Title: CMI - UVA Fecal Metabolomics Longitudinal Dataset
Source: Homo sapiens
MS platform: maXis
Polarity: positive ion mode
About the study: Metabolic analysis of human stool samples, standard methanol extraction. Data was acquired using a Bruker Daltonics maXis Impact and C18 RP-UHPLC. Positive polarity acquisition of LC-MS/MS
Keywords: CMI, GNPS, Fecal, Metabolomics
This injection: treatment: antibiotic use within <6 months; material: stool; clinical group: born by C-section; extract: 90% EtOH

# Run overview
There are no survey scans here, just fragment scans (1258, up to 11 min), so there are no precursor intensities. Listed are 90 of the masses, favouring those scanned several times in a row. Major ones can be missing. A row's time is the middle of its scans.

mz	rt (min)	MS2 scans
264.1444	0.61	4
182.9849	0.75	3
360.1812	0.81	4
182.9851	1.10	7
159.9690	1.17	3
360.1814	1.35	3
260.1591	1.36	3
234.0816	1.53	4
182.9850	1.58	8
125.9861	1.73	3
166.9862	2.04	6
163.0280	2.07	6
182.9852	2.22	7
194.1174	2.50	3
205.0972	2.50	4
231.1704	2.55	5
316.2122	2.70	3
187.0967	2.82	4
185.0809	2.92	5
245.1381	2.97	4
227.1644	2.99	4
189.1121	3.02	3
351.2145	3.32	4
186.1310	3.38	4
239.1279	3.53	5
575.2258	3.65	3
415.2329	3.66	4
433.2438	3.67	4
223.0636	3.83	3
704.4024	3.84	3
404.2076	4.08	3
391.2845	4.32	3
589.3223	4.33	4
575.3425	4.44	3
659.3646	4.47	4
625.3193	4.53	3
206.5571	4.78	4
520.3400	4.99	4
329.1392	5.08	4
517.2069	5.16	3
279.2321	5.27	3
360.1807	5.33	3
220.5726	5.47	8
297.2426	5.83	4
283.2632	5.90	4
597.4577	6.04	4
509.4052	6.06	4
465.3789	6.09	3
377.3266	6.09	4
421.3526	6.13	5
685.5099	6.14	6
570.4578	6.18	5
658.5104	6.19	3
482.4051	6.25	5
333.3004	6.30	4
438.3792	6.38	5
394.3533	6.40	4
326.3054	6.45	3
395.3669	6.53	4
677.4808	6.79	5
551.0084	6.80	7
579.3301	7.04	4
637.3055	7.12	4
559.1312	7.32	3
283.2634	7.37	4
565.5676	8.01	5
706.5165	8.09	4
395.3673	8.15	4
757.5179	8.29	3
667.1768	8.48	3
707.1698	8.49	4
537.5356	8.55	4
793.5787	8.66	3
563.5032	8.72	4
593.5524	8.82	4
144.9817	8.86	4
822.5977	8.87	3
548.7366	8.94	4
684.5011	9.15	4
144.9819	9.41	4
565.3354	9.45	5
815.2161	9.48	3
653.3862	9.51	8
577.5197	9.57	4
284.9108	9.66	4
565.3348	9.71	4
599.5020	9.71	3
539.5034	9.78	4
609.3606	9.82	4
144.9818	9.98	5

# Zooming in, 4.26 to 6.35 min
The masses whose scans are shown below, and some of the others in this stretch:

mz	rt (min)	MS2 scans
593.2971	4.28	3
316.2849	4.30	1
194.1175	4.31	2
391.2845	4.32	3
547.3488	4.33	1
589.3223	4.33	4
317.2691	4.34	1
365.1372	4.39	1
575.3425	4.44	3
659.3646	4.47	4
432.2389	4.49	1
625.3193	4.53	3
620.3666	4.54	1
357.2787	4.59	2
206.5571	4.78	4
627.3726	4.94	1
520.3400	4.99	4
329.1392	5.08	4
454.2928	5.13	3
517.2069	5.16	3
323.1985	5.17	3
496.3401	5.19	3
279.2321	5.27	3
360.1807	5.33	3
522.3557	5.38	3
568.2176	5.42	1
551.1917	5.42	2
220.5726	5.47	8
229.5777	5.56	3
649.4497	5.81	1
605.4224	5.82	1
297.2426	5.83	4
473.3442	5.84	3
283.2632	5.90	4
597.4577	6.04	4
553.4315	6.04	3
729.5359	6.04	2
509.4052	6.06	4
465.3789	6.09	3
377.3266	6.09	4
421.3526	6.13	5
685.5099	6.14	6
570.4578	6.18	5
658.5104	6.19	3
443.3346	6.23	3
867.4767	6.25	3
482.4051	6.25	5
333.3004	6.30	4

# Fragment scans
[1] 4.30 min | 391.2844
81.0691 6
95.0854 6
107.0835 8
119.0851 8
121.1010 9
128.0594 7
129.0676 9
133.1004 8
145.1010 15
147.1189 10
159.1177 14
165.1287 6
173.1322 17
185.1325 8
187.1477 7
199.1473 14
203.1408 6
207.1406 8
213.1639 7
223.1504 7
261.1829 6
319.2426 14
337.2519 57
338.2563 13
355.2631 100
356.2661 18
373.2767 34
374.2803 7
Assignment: [M+H]+ of C24H38O4; a weak lead is 3a,7k-chenodeoxy-cholic-acid, CC(CCC(=O)O)C1CCC2C3C(=O)CC4CC(O)CCC4(C)C3CCC12C or something close to it. Class: Steroids and steroid derivatives.
Chance of each structure:
  3a,7k-chenodeoxy-cholic-acid, CC(CCC(=O)O)C1CCC2C3C(=O)CC4CC(O)CCC4(C)C3CCC12C as [M+H]+ (0.29)
  3beta-Hydroxy-11-oxo-5beta-cholan-24-oic Acid, CC(CCC(=O)O)C1CCC2C3CCC4CC(O)CCC4(C)C3C(=O)CC12C as [M+H]+ (0.09)
  CC(CCC(=O)O)C1CCC2C3CC(=O)C4CC(O)CCC4(C)C3CCC12C as [M+H]+ (0.08)
  6a,12a-Dihydroxylithocholic acid, CC(CCC(=O)O)C1CCC2C3CC(O)C4CC(O)CCC4(C)C3CC(O)C12C as [M+H-H2O]+ (0.05)
  CC(CCC(=O)O)C1CCC2C3CCC4CCCCC4(C)C3C(=O)C(O)C12C as [M+H]+ (0.03)
  none of these (0.46)
Fragment ions:
  355.2631 C24H35O2+ loss of 2 H2O
  337.2519 C24H33O+ loss of 3 H2O
  213.1639 C16H21+
  199.1473 C15H19+
  187.1477 C14H19+
  185.1325 C14H17+
  173.1322 C13H17+
  145.1010 C11H13+
  133.1004 C10H13+
  121.1010 C9H13+
  119.0851 C9H11+
  95.0854 C7H11+
  81.0691 C6H9+

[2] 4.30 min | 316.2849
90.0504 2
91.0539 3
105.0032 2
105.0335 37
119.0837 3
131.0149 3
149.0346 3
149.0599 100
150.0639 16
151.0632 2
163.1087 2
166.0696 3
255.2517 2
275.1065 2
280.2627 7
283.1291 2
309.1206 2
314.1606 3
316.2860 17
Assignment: Ion formula C18H38NO3+; adduct and structure open. This scan alone may not settle the call.

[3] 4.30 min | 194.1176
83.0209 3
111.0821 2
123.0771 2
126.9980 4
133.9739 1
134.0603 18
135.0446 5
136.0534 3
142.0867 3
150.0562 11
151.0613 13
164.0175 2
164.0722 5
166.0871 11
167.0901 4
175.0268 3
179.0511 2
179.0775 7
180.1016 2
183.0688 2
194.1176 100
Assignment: Likely Ethyl 4-(dimethylamino)benzoate, CCOC(=O)c1ccc(N(C)C)cc1 or a close isomer (C11H15NO2, [M+H]+).

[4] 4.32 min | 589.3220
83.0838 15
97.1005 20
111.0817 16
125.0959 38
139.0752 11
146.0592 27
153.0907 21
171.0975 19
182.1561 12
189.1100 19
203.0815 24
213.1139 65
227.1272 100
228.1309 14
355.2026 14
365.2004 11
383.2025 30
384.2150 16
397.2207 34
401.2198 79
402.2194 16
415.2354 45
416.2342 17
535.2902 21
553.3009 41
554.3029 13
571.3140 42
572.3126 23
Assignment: Ion formula C29H49O12+; adduct and structure open. This scan alone may not settle the call.

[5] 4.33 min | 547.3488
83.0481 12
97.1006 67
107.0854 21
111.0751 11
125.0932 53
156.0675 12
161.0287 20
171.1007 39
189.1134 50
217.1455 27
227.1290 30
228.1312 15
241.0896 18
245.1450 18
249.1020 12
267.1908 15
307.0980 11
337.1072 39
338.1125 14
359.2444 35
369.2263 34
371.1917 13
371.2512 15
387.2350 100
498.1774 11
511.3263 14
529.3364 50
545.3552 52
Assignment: Ion formula C28H51O10+; adduct and structure open. This scan alone may not settle the call.

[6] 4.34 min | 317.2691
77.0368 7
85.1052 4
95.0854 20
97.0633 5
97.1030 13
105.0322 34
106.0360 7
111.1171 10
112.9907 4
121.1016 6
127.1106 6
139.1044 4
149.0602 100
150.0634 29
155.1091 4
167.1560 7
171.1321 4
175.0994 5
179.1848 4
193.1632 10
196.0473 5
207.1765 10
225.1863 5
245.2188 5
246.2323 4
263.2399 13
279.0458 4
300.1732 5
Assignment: Best ion formula, uncertain: C18H37O4+.

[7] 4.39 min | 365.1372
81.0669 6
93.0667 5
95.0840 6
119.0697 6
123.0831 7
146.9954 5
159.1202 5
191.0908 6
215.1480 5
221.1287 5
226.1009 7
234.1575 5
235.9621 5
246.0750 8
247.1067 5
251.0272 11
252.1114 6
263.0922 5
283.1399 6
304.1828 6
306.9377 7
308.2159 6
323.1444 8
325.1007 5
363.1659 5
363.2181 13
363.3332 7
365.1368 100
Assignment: Best ion formula, uncertain: C20H22NaO5+. This scan alone may not settle the call.

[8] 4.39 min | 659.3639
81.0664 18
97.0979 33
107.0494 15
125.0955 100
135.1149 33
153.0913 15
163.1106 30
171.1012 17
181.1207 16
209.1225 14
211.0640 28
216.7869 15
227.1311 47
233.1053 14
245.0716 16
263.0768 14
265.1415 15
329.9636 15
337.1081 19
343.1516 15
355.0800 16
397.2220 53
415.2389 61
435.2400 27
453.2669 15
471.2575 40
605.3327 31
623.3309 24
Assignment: Best ion formula, uncertain: C33H55O13+. This scan alone may not settle the call.

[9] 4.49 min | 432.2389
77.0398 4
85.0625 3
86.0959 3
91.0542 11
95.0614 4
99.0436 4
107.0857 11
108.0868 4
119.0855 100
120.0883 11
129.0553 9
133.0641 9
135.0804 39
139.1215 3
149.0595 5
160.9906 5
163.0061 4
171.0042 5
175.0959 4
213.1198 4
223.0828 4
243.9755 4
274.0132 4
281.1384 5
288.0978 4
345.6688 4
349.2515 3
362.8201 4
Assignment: Best ion formula, uncertain: C24H34NO6+.
Fragment ions:
  281.1384 C15H21O5+
  149.0595 C9H9O2+
  135.0804 C9H11O+
  133.0641 C9H9O+
  119.0855 C9H11+
  107.0857 C8H11+
  91.0542 C7H7+

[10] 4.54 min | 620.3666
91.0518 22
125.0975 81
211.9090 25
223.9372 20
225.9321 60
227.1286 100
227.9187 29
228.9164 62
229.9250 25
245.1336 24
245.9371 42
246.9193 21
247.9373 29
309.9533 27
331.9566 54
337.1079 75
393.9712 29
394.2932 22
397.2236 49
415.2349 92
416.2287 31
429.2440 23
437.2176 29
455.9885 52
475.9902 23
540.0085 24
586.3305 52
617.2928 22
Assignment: Best ion formula, uncertain: C30H54NO12+. This scan alone may not settle the call. Much of the strong signal is not assigned to this ion.

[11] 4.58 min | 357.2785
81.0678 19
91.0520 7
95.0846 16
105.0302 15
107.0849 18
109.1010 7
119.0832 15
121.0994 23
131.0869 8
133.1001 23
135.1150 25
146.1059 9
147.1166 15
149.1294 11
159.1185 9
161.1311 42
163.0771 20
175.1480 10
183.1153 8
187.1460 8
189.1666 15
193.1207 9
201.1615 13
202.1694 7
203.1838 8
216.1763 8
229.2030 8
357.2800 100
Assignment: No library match. No formula scored well. Low-mass fragments fit 147.1166 C11H15+, 109.1010 C8H13+, 107.0849 C8H11+.

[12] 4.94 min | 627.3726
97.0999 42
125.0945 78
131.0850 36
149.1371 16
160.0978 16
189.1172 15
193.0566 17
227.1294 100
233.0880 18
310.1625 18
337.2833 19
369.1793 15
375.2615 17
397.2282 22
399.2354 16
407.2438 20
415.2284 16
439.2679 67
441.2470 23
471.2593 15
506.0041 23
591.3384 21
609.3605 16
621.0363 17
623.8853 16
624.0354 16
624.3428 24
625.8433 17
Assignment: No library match. No formula scored well. Neutral losses: H2O to 609.3605. Low-mass fragments fit 131.0850 C10H11+.

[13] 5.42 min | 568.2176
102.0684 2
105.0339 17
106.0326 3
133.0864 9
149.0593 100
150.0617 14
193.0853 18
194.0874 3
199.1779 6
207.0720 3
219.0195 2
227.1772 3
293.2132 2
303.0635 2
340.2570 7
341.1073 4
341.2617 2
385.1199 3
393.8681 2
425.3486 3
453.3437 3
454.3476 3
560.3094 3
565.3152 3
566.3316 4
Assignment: C30H34NO10+; most likely C30H30O10 as [M+NH4]+. No structure assigned. This scan alone may not settle the call.
Chance of each structure for C30H30O10 [M+NH4]+:
  O=C(OCCOCCOC(=O)c1ccccc1C(=O)OCCOCCOC(=O)c1ccccc1)c1ccccc1 (in silico) (0.15)
  none of these (0.85)
Fragment ions:
  193.0853 C11H13O3+
  149.0593 C9H9O2+
  133.0864 C6H13O3+
  105.0339 C7H5O+

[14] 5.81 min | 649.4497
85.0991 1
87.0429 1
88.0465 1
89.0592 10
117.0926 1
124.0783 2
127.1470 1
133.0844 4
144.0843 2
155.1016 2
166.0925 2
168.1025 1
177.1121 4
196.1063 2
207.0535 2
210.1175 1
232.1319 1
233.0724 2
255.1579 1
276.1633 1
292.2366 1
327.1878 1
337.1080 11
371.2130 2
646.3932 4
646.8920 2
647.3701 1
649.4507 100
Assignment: Best ion formula, uncertain: C32H66NaO11+. This ion alone may not settle the call.

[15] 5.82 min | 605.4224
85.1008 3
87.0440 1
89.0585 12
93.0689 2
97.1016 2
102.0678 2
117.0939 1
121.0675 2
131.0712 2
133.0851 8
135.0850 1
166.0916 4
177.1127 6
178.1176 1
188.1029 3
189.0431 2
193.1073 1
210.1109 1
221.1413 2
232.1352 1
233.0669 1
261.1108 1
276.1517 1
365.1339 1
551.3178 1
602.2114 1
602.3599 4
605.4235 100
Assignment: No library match. No formula scored well. Low-mass fragments fit 133.0851 C6H13O3+, 87.0440 C4H7O2+, 85.1008 C6H13+. Possible markers: 133.0851 (polyethylene glycol unit).

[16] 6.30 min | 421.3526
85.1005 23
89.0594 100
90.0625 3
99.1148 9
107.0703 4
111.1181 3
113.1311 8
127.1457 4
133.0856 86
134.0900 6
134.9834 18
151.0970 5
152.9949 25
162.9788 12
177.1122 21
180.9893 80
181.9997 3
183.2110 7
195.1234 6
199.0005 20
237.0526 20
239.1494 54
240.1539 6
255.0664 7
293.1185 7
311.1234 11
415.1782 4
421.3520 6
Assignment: C23H49O6+; most likely C23H48O6 as [M+H]+. No structure assigned.

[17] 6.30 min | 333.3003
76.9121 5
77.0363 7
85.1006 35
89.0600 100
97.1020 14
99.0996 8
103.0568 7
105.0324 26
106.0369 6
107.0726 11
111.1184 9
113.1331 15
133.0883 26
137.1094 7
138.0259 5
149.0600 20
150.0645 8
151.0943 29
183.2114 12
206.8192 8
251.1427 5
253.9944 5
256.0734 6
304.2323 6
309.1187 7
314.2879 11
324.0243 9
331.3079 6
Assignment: C19H41O4+; most likely C19H40O4 as [M+H]+. No structure assigned. Class: Organooxygen compounds.
Chance of each structure for C19H40O4 [M+H]+:
  2-[2-(2-tridecoxyethoxy)ethoxy]ethanol, CCCCCCCCCCCCCOCCOCCOCCO (0.42)
  none of these (0.58)
Fragment ions:
  113.1331 C8H17+
  85.1006 C6H13+

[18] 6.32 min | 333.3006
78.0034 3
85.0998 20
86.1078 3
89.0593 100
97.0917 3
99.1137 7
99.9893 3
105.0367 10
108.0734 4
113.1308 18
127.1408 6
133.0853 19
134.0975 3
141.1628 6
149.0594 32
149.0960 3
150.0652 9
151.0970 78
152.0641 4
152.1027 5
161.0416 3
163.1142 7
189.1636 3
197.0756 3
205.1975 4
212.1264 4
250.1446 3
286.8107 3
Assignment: C19H41O4+; most likely C19H40O4 as [M+H]+. No structure assigned. Class: Organooxygen compounds. This scan alone may not settle the call.
Chance of each structure for C19H40O4 [M+H]+:
  2-[2-(2-tridecoxyethoxy)ethoxy]ethanol, CCCCCCCCCCCCCOCCOCCOCCO (0.31)
  none of these (0.69)
Fragment ions:
  151.0970 C6H15O4+
  141.1628 C10H21+

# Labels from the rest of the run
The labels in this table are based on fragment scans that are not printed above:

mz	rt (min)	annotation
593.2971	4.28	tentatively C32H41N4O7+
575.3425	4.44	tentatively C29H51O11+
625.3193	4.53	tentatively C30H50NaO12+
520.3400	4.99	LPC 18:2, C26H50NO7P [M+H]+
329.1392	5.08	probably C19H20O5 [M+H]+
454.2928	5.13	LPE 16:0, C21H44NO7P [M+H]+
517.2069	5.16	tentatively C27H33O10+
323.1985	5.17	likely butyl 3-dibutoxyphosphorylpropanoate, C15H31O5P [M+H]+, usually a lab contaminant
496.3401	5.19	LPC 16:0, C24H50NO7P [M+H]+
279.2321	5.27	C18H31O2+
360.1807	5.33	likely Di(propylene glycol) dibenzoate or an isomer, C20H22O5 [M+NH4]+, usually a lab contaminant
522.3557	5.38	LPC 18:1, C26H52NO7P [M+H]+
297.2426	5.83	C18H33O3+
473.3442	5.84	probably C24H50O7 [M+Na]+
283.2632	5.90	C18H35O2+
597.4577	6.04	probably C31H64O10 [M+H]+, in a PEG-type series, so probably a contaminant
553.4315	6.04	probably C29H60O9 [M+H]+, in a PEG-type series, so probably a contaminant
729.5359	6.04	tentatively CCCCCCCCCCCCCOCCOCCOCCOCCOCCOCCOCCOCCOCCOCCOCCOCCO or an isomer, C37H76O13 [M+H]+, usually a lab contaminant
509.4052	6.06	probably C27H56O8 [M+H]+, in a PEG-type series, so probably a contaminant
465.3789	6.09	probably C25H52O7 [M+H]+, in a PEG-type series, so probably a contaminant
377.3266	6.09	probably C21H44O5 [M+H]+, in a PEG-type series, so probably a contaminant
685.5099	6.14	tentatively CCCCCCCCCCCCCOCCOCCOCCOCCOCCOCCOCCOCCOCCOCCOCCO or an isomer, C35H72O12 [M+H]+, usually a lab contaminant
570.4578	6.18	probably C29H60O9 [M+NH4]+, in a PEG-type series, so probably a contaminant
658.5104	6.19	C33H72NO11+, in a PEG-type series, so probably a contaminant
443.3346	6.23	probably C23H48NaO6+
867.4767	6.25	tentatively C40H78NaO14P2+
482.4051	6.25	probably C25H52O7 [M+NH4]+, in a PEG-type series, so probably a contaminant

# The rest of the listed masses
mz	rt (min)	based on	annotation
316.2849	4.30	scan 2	probably C18H38NO3+
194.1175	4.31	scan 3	likely Ethyl 4-(dimethylamino)benzoate or an isomer, C11H15NO2 [M+H]+
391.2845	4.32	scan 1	tentatively 3a,7k-chenodeoxy-cholic-acid or an isomer, C24H38O4 [M+H]+
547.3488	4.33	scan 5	probably C28H51O10+
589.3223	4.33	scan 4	probably C29H49O12+
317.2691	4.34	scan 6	tentatively C18H37O4+
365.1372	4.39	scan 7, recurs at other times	tentatively C20H22NaO5+ (perhaps background, or a peak's tail)
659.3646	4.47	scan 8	tentatively C33H55O13+
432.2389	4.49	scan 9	tentatively C24H34NO6+
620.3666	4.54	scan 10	tentatively C30H54NO12+ (the spectrum may be mixed)
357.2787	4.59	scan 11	unlabelled
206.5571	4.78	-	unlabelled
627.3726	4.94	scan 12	unlabelled
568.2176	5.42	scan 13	probably C30H30O10 [M+NH4]+
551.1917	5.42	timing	probably [M+H]+ of the molecule that gives 568.2176 (C30H30O10)
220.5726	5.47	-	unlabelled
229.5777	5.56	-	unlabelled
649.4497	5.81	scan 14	tentatively C32H66NaO11+
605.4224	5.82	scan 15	unlabelled
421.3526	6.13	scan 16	probably C23H48O6 [M+H]+, in a PEG-type series, so probably a contaminant
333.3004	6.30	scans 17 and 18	probably C19H40O4 [M+H]+, in a PEG-type series, so probably a contaminant

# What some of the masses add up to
- At 5.42 min, 2 masses probably come from one molecule, C30H30O10: 568.2176 [M+NH4]+ and 551.1917 [M+H]+.